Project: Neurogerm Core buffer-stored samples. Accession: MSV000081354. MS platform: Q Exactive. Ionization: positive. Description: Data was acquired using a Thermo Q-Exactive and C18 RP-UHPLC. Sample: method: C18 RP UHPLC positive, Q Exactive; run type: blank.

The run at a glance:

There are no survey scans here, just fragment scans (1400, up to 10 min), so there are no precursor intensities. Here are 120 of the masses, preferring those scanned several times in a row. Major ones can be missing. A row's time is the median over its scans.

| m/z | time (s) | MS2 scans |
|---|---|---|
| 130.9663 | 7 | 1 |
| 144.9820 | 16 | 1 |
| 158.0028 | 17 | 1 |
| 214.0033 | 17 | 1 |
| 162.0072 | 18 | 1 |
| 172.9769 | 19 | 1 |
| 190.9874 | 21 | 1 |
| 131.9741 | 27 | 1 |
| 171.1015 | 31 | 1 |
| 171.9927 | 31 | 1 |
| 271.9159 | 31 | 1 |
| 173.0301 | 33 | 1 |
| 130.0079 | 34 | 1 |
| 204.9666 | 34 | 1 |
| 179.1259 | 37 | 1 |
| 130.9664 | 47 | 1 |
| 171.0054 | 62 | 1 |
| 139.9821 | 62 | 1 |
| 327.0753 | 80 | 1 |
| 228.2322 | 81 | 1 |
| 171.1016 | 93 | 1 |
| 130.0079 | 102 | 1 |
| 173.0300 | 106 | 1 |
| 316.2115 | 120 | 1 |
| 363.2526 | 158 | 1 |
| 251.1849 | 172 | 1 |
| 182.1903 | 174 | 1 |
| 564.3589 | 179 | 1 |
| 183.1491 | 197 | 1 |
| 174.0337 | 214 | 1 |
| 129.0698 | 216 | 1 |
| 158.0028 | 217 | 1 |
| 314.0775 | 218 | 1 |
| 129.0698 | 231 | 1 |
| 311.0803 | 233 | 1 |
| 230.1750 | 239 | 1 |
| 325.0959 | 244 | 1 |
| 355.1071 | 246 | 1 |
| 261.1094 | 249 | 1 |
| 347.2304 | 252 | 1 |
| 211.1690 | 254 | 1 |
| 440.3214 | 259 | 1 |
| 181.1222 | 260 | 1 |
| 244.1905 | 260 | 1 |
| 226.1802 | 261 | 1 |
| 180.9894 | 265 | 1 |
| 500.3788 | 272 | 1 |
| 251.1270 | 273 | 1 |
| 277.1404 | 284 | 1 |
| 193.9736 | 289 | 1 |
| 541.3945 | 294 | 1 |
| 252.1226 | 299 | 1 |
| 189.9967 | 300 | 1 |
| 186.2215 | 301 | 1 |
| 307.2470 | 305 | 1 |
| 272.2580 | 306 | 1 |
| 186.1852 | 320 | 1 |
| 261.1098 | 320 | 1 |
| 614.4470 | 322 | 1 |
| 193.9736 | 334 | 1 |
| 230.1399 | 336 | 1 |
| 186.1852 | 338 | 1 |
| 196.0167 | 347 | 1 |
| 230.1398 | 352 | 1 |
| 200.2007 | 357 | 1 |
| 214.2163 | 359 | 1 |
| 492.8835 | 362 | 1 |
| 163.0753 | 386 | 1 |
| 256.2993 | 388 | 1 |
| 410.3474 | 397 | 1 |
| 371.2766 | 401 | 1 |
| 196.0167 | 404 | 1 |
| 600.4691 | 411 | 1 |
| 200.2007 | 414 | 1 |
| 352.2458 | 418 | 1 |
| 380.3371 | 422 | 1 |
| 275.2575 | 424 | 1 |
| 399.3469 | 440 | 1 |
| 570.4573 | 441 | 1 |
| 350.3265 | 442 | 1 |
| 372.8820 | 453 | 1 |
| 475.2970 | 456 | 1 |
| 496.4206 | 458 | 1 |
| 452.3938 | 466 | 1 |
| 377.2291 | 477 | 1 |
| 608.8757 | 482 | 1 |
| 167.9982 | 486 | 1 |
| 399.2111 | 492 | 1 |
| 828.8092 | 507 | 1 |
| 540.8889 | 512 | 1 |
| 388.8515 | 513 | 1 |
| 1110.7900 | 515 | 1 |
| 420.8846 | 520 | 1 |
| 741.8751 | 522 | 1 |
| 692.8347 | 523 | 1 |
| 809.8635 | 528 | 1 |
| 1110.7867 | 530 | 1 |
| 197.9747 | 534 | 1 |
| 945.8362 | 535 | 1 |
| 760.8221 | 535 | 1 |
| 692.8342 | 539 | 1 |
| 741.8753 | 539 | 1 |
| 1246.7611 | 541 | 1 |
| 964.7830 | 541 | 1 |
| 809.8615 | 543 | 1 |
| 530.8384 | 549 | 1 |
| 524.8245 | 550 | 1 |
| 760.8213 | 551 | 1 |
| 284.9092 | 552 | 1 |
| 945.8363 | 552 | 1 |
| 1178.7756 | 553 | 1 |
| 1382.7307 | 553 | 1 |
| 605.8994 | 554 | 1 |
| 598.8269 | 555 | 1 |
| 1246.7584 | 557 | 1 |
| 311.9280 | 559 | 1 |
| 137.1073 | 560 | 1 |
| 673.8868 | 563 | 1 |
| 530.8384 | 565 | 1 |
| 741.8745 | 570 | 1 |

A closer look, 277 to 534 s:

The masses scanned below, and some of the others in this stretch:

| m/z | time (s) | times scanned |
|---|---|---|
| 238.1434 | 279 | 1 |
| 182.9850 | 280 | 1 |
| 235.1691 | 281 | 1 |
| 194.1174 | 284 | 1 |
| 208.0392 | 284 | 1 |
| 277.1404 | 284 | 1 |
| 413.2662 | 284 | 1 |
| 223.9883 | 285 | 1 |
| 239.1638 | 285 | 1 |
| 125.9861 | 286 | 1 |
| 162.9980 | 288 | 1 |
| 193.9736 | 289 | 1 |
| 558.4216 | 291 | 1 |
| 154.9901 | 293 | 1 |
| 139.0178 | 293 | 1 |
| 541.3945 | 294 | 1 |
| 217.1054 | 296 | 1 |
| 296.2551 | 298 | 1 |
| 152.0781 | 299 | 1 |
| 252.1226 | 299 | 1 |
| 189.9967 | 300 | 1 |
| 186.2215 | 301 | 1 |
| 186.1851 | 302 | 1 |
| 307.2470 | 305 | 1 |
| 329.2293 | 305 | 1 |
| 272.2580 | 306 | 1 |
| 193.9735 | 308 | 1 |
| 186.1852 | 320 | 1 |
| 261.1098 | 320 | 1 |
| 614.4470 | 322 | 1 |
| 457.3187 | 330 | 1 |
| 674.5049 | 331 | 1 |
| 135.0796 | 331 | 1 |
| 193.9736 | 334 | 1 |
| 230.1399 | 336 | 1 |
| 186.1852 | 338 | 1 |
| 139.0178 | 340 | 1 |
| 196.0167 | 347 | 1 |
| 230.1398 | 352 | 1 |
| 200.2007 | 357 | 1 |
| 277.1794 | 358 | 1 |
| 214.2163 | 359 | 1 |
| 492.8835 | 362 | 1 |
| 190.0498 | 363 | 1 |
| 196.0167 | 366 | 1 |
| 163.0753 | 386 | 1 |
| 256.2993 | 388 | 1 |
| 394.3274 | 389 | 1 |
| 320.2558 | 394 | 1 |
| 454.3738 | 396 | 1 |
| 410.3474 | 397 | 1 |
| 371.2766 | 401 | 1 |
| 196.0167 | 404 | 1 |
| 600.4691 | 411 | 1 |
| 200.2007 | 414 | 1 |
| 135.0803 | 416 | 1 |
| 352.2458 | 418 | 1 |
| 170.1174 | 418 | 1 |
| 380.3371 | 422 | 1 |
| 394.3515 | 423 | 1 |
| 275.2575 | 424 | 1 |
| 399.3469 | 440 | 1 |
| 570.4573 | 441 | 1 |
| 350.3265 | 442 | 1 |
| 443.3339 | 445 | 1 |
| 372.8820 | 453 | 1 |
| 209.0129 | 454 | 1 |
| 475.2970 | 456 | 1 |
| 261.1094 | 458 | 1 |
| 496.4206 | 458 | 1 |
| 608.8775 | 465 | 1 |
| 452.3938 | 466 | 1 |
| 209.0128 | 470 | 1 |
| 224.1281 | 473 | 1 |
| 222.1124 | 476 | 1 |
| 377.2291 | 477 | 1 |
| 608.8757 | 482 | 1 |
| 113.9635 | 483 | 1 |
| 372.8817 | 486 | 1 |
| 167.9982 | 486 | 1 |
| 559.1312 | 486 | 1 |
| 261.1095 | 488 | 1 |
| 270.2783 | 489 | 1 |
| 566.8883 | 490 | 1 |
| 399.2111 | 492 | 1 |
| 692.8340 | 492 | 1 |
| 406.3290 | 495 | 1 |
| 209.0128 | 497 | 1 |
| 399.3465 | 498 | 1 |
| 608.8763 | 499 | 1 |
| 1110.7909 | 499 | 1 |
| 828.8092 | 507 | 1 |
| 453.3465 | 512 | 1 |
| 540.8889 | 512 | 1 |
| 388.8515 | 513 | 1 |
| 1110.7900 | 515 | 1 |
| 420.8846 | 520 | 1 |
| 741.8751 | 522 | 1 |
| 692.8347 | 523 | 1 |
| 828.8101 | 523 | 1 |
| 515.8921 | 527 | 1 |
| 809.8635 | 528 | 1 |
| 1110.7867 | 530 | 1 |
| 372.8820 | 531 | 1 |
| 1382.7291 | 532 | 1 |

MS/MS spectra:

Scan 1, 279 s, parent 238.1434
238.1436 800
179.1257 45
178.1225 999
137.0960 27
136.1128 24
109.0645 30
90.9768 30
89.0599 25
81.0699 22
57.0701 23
Ion C13H20NO3+, likely [M+H]+ of C13H19NO3; structure open.
Peaks:
  178.1225 C11H16NO+ (loss of C2H4O2)
  238.1436 C13H20NO3+ precursor

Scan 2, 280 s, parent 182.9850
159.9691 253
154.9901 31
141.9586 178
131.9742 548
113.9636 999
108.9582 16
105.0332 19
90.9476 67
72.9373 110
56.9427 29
Reads as inorganic or metal-containing ion.

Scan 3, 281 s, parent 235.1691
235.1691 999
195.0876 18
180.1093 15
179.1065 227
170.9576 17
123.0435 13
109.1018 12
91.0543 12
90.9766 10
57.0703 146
[M+H]+ of C15H22O2; a weak lead is 3,5-Ditert-butyl-4-hydroxybenzaldehyde, CC(C)(C)c1cc(C=O)cc(C(C)(C)C)c1O or something close to it.
Structure candidates for C15H22O2 [M+H]+, most likely first:
  44% 3,5-Ditert-butyl-4-hydroxybenzaldehyde, CC(C)(C)c1cc(C=O)cc(C(C)(C)C)c1O
  6% 3,5-Di-tert-butylsalicylaldehyde, CC(C)(C)c1cc(C=O)c(O)c(C(C)(C)C)c1
  50% not listed
Peaks:
  57.0703 C4H9+
  91.0543 C7H7+
  109.1018 C8H13+
  123.0435 C7H7O2+
  179.1065 C11H15O2+ (loss of C4H8)
  235.1691 C15H23O2+ precursor

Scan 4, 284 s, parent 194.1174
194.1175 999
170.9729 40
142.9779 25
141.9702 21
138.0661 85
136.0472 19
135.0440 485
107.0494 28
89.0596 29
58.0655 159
[M]+ of C11H16NO2; best candidate, uncertain: (4-carboxyphenyl)methyl-trimethylazanium, C[N+](C)(C)Cc1ccc(C(=O)O)cc1.
Structure candidates for C11H16NO2 [M]+, most likely first:
  56% (4-carboxyphenyl)methyl-trimethylazanium, C[N+](C)(C)Cc1ccc(C(=O)O)cc1
  6% (3-carboxyphenyl)methyl-trimethylazanium, C[N+](C)(C)Cc1cccc(C(=O)O)c1
  38% not listed
Peaks:
  58.0655 C3H8N+
  107.0494 C7H7O+ (loss of C4H9NO)
  135.0440 C8H7O2+ (loss of C3H9N)
  194.1175 C11H16NO2+ precursor

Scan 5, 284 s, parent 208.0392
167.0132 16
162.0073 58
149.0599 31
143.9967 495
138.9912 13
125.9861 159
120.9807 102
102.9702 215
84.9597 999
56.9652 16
Reads as calcium adduct ion (CaC7H10N3O2+).

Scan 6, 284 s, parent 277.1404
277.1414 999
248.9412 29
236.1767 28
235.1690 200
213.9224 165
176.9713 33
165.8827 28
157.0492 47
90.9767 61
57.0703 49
The ion is C14H22NaO4+. This ion alone may not settle the call.

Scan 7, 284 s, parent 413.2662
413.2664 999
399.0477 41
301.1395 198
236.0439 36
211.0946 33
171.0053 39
The ion is C24H38NaO4+. A better scan would help confirm this.

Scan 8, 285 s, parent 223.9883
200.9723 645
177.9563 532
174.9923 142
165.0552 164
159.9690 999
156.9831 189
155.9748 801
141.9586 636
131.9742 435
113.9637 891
Reads as inorganic or metal-containing ion.

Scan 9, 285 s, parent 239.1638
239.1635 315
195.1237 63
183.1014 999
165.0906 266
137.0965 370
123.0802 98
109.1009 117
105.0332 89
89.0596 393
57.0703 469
Ion C14H23O3+, likely [M+H]+ of C14H22O3; structure open.
Peaks:
  57.0703 C4H9+
  105.0332 C7H5O+
  109.1009 C8H13+
  123.0802 C8H11O+
  137.0965 C9H13O+
  165.0906 C10H13O2+ (loss of C4H10O)
  183.1014 C10H15O3+ (loss of C4H8)
  239.1635 C14H23O3+ precursor

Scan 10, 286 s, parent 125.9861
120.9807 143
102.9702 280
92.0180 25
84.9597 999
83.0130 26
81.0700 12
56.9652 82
Reads as calcium adduct ion (CaC3H4NO2+).

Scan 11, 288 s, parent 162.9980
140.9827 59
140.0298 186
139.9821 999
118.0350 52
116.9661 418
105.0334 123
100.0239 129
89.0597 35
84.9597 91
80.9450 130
Reads as inorganic or metal-containing ion.

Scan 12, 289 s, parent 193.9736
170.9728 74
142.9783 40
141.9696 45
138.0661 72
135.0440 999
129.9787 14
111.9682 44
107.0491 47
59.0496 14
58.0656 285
No annotation.

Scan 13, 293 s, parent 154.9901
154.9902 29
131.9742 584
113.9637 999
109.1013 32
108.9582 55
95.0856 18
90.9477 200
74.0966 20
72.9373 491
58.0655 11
Reads as inorganic or metal-containing ion.

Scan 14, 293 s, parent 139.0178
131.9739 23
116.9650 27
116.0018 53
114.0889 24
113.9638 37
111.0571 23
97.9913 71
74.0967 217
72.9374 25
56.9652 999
Reads as inorganic or metal-containing ion.

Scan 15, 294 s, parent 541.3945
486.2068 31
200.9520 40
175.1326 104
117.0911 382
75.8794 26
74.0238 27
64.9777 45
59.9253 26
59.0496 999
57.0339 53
Likely PPG (9), CC(O)COC(C)COC(C)COC(C)COC(C)COC(C)COC(C)COC(C)COC(C)CO (C27H56O10, [M+H]+).
Structure candidates for C27H56O10 [M+H]+, most likely first:
  87% PPG (9), CC(O)COC(C)COC(C)COC(C)COC(C)COC(C)COC(C)COC(C)COC(C)CO
  13% not listed
Peaks:
  57.0339 C3H5O+
  59.0496 C3H7O+
  117.0911 C6H13O2+
  175.1326 C9H19O3+

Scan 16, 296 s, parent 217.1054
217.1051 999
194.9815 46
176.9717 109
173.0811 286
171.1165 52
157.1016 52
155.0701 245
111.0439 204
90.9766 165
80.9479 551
Ion formula probably C9H14N4NaO+. This spectrum alone may not be enough to confirm it.

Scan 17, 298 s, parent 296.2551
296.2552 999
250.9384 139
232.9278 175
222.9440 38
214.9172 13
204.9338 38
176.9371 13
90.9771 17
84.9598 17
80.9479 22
Reads as inorganic or metal-containing ion.

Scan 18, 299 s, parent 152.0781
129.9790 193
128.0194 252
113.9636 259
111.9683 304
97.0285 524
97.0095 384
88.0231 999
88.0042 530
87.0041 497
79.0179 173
No confident match or formula.

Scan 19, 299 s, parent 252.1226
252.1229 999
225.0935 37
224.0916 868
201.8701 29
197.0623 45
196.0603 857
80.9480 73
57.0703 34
[M+H]+ of C13H17NO4; best candidate, uncertain: CCOC(=O)c1cc(C(=O)OCC)c(C)nc1C.
Structure candidates for C13H17NO4 [M+H]+, most likely first:
  69% CCOC(=O)c1cc(C(=O)OCC)c(C)nc1C
  31% not listed
Peaks:
  196.0603 C9H10NO4+ (loss of C4H8)
  224.0916 C11H14NO4+ (loss of C2H4)
  252.1229 C13H18NO4+ precursor

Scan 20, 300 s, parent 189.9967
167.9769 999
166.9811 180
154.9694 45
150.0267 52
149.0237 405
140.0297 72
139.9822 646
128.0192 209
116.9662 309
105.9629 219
Reads as inorganic or metal-containing ion.

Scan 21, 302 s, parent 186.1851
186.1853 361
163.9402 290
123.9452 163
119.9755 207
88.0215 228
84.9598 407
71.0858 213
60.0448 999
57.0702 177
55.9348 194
Ion C11H24NO+, likely [M+H]+ of C11H23NO; structure open. Much of the strong signal is not assigned to this ion.

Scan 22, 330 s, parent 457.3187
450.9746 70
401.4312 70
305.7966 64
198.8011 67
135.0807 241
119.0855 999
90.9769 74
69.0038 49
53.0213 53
Ion C26H46KN2O2+, likely [M+K]+ of C26H46N2O2; structure open. This ion alone may not settle the call.
Peaks:
  119.0855 C9H11+
  135.0807 C9H11O+

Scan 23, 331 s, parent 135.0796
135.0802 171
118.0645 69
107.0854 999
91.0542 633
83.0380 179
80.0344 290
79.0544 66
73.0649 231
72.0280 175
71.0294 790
The ion is C9H11O+.

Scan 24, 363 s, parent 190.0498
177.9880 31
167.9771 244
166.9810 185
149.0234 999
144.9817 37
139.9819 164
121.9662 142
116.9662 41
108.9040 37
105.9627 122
Ion formula probably C10H8NO3+. This ion alone may not settle the call.
Peaks:
  149.0234 C8H5O3+ (loss of C2H3N)

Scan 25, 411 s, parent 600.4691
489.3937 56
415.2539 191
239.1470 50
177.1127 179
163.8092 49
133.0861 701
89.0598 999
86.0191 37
[M+NH4]+ of C30H62O10; probably Polidocanol, CCCCCCCCCCCCOCCOCCOCCOCCOCCOCCOCCOCCOCCO or a near isomer.
Peaks:
  89.0598 C4H9O2+
  133.0861 C6H13O3+
  177.1127 C8H17O4+
  415.2539 C18H39O10+

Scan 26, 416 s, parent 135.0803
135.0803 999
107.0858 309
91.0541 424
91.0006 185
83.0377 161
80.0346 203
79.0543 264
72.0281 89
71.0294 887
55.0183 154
The ion is C9H11O+.

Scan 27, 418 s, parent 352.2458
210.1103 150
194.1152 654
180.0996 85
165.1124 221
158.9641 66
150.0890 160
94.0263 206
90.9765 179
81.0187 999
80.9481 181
Ion C18H35NNaO4+, likely [M+Na]+ of C18H35NO4; structure open.
Structure candidates for C18H35NO4 [M+Na]+, most likely first:
  19% CCCCCCCCC1OOC(CCCCCCCC(N)=O)O1 (in silico)
  81% not listed
Peaks:
  94.0263 C3H5NNaO+
  150.0890 C7H13NNaO+
  165.1124 C7H17O4+
  180.0996 C8H15NNaO2+
  194.1152 C9H17NNaO2+
  210.1103 C9H17NNaO3+

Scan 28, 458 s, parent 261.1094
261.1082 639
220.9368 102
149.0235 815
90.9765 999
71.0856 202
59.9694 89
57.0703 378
Unknown.

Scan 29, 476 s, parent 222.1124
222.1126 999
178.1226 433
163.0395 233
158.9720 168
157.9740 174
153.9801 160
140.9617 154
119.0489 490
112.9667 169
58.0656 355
Ion C12H16NO3+, likely [M+H]+ of C12H15NO3; structure open.
Peaks:
  58.0656 C3H8N+
  119.0489 C8H7O+
  163.0395 C9H7O3+ (loss of C3H9N)
  178.1226 C11H16NO+ (loss of CO2)
  222.1126 C12H16NO3+ precursor

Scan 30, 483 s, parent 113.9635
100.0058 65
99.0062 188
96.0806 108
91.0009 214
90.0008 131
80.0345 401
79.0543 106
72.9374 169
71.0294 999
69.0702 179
Reads as iron adduct ion (FeC2H4NO+). A better scan would help confirm this.

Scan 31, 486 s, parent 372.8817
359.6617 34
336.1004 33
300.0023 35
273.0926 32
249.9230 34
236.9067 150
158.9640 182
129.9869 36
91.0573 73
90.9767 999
Reads as inorganic or metal-containing ion.

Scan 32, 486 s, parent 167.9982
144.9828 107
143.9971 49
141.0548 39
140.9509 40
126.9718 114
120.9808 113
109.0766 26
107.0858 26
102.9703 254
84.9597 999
Reads as inorganic or metal-containing ion.

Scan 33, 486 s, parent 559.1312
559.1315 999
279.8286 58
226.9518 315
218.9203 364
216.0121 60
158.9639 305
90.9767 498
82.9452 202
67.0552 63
Unassigned.

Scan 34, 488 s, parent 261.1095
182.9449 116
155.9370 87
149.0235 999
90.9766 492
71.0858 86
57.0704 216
Ion formula probably C13H18NaO4+.
Structure candidates for C13H18O4 [M+Na]+, most likely first:
  11% butyl 3,4-dimethoxybenzoate, CCCCOC(=O)c1ccc(OC)c(OC)c1
  3% Ethyl 3-(3,4-dimethoxyphenyl)propionate, CCOC(=O)CCc1ccc(OC)c(OC)c1
  86% not listed
Peaks:
  57.0704 C4H9+
  71.0858 C5H11+
  149.0235 C8H5O3+

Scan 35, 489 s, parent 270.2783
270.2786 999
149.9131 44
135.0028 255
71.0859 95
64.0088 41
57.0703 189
The ion is C17H36NO+.

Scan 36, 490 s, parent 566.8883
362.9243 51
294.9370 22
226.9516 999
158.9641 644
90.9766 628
Reads as salt cluster ion.

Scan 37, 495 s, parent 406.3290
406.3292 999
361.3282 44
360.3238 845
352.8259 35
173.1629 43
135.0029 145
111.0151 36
Ion formula probably C23H45NNaO3+. A better scan would help confirm this.
Structure candidates for C23H45NO3 [M+Na]+, most likely first:
  21% Serinolamide A, CCCCCCCCCCCCCC=CCCC(=O)N(C)C(CO)COC
  4% 11-(dodecanoylamino)undecanoic acid, CCCCCCCCCCCC(=O)NCCCCCCCCCCC(=O)O
  75% not listed
Peaks:
  360.3238 C22H43NNaO+ (loss of CH2O2)
  406.3292 C23H45NNaO3+ precursor

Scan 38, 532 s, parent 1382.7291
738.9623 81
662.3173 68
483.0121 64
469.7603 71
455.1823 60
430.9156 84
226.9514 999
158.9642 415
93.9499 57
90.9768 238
Reads as salt cluster ion.

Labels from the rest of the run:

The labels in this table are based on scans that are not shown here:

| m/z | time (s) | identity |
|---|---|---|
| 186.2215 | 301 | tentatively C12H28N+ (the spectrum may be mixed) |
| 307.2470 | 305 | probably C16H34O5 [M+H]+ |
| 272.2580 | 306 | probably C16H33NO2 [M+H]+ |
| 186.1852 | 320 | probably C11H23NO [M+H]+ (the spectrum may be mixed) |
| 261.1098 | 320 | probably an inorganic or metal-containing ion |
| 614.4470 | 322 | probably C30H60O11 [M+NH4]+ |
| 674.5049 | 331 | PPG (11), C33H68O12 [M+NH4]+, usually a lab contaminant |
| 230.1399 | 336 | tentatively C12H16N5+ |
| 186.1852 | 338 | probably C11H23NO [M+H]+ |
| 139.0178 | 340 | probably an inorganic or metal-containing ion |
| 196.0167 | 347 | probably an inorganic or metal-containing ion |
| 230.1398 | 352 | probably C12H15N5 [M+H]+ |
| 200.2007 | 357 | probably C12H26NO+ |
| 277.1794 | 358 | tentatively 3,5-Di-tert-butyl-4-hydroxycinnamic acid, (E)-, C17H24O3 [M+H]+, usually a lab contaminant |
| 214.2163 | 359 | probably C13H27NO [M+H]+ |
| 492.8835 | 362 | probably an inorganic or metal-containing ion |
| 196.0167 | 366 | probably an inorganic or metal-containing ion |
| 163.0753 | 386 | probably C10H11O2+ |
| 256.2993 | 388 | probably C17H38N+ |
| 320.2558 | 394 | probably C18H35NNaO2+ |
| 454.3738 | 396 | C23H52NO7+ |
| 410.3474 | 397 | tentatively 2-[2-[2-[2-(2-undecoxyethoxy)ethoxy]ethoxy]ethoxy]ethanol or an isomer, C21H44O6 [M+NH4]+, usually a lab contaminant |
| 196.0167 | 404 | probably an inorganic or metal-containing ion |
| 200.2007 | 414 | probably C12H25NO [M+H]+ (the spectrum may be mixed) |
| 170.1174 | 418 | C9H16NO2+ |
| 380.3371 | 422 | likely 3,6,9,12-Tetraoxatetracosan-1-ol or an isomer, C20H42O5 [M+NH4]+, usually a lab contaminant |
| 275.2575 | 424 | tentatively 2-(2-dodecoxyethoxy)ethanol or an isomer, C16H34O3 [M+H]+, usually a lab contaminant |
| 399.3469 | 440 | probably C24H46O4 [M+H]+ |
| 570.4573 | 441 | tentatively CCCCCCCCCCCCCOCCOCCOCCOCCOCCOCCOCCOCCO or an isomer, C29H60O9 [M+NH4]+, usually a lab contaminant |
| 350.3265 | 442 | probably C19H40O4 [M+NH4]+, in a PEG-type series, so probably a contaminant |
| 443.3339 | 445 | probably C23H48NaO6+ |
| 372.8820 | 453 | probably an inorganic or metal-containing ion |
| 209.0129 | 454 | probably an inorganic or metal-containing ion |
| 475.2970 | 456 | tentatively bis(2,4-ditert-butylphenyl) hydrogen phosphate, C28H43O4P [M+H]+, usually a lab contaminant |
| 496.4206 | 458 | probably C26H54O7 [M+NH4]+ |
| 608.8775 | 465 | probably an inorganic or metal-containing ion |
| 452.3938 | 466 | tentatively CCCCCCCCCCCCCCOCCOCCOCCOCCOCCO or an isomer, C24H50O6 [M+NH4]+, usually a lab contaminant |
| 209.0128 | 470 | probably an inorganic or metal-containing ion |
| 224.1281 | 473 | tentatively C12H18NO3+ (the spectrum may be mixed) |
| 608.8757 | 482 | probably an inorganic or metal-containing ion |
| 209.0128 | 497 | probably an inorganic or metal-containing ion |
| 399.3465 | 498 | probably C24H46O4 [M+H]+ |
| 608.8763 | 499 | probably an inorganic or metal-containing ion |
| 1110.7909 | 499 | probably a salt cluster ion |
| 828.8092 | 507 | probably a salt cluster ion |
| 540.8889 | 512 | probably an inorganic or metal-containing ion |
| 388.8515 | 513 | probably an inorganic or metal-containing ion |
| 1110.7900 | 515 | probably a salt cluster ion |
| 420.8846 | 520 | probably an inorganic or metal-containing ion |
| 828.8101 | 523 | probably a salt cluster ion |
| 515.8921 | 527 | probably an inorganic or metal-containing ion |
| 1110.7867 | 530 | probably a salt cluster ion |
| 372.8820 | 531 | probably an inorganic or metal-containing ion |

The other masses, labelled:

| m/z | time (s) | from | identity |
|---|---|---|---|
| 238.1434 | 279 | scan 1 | probably C13H19NO3 [M+H]+ |
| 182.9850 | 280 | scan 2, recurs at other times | probably an inorganic or metal-containing ion (perhaps background, or a peak's tail) |
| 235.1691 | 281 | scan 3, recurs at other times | tentatively 3,5-Ditert-butyl-4-hydroxybenzaldehyde or an isomer, C15H22O2 [M+H]+, usually a lab contaminant (perhaps background, or a peak's tail) |
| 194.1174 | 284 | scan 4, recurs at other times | tentatively (4-carboxyphenyl)methyl-trimethylazanium, C11H16NO2 [M]+, usually a lab contaminant (perhaps background, or a peak's tail) |
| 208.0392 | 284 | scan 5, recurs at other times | probably a calcium adduct ion (perhaps background, or a peak's tail) |
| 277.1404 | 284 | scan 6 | probably C14H22NaO4+ |
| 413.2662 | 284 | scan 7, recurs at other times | probably C24H38NaO4+ (perhaps background, or a peak's tail) |
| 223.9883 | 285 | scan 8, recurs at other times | probably an inorganic or metal-containing ion (perhaps background, or a peak's tail) |
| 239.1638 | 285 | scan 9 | probably C14H22O3 [M+H]+ |
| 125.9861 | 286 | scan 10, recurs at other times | probably a calcium adduct ion (perhaps background, or a peak's tail) |
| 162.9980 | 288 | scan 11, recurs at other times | probably an inorganic or metal-containing ion (perhaps background, or a peak's tail) |
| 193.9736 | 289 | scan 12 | unassigned |
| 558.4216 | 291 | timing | probably [M+NH4]+ of the molecule that gives 541.3945 (likely PPG (9)), usually a lab contaminant |
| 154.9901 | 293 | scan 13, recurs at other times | probably an inorganic or metal-containing ion (perhaps background, or a peak's tail) |
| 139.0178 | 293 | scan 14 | probably an inorganic or metal-containing ion |
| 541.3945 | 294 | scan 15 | likely PPG (9), C27H56O10 [M+H]+, usually a lab contaminant |
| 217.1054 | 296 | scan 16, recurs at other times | tentatively C9H14N4NaO+ (perhaps background, or a peak's tail) |
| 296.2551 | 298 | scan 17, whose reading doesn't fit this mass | unassigned |
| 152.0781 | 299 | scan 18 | unassigned |
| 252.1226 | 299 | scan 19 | tentatively CCOC(=O)c1cc(C(=O)OCC)c(C)nc1C, C13H17NO4 [M+H]+ |
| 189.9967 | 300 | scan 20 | probably an inorganic or metal-containing ion |
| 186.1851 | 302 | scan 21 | probably C11H23NO [M+H]+ (the spectrum may be mixed) |
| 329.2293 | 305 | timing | probably [M+Na]+ of the molecule that gives 307.2470 (C16H34O5) |
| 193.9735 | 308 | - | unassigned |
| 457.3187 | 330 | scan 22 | probably C26H46N2O2 [M+K]+ |
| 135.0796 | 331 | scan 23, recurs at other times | probably C9H11O+ (perhaps background, or a peak's tail) |
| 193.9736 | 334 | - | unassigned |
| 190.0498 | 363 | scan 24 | tentatively C10H8NO3+ |
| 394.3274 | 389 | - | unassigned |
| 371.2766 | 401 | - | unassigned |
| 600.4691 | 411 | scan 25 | likely Polidocanol or an isomer, C30H62O10 [M+NH4]+, usually a lab contaminant |
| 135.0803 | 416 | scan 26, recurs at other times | probably C9H11O+ (perhaps background, or a peak's tail) |
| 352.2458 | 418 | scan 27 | probably C18H35NO4 [M+Na]+ |
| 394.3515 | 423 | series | likely a PEG-type polymer or detergent, in a series 44.026 Da apart in neutral mass |
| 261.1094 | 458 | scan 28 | unassigned |
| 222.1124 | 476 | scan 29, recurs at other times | probably C12H15NO3 [M+H]+ (perhaps background, or a peak's tail) |
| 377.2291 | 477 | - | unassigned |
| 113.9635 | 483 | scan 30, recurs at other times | probably an iron adduct ion (perhaps background, or a peak's tail) |
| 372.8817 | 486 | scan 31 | probably an inorganic or metal-containing ion |
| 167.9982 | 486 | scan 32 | probably an inorganic or metal-containing ion |
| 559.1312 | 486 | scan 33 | unassigned |
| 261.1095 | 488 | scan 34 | tentatively C13H18NaO4+ |
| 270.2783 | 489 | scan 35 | probably C17H36NO+ |
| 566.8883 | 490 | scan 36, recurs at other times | probably a salt cluster ion (perhaps background, or a peak's tail) |
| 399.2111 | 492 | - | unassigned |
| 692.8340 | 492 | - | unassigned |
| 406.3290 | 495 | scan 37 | tentatively C23H45NNaO3+ |
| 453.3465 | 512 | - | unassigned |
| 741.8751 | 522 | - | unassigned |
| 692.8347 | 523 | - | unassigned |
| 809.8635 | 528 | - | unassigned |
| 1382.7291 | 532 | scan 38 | probably a salt cluster ion |

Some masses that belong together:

- At 294 s, 2 masses probably come from one molecule, likely PPG (9) (C27H56O10), usually a lab contaminant: 541.3945 [M+H]+ and 558.4216 [M+NH4]+.
- At 305 s, 2 masses probably come from one molecule, C16H34O5: 307.2470 [M+H]+ and 329.2293 [M+Na]+.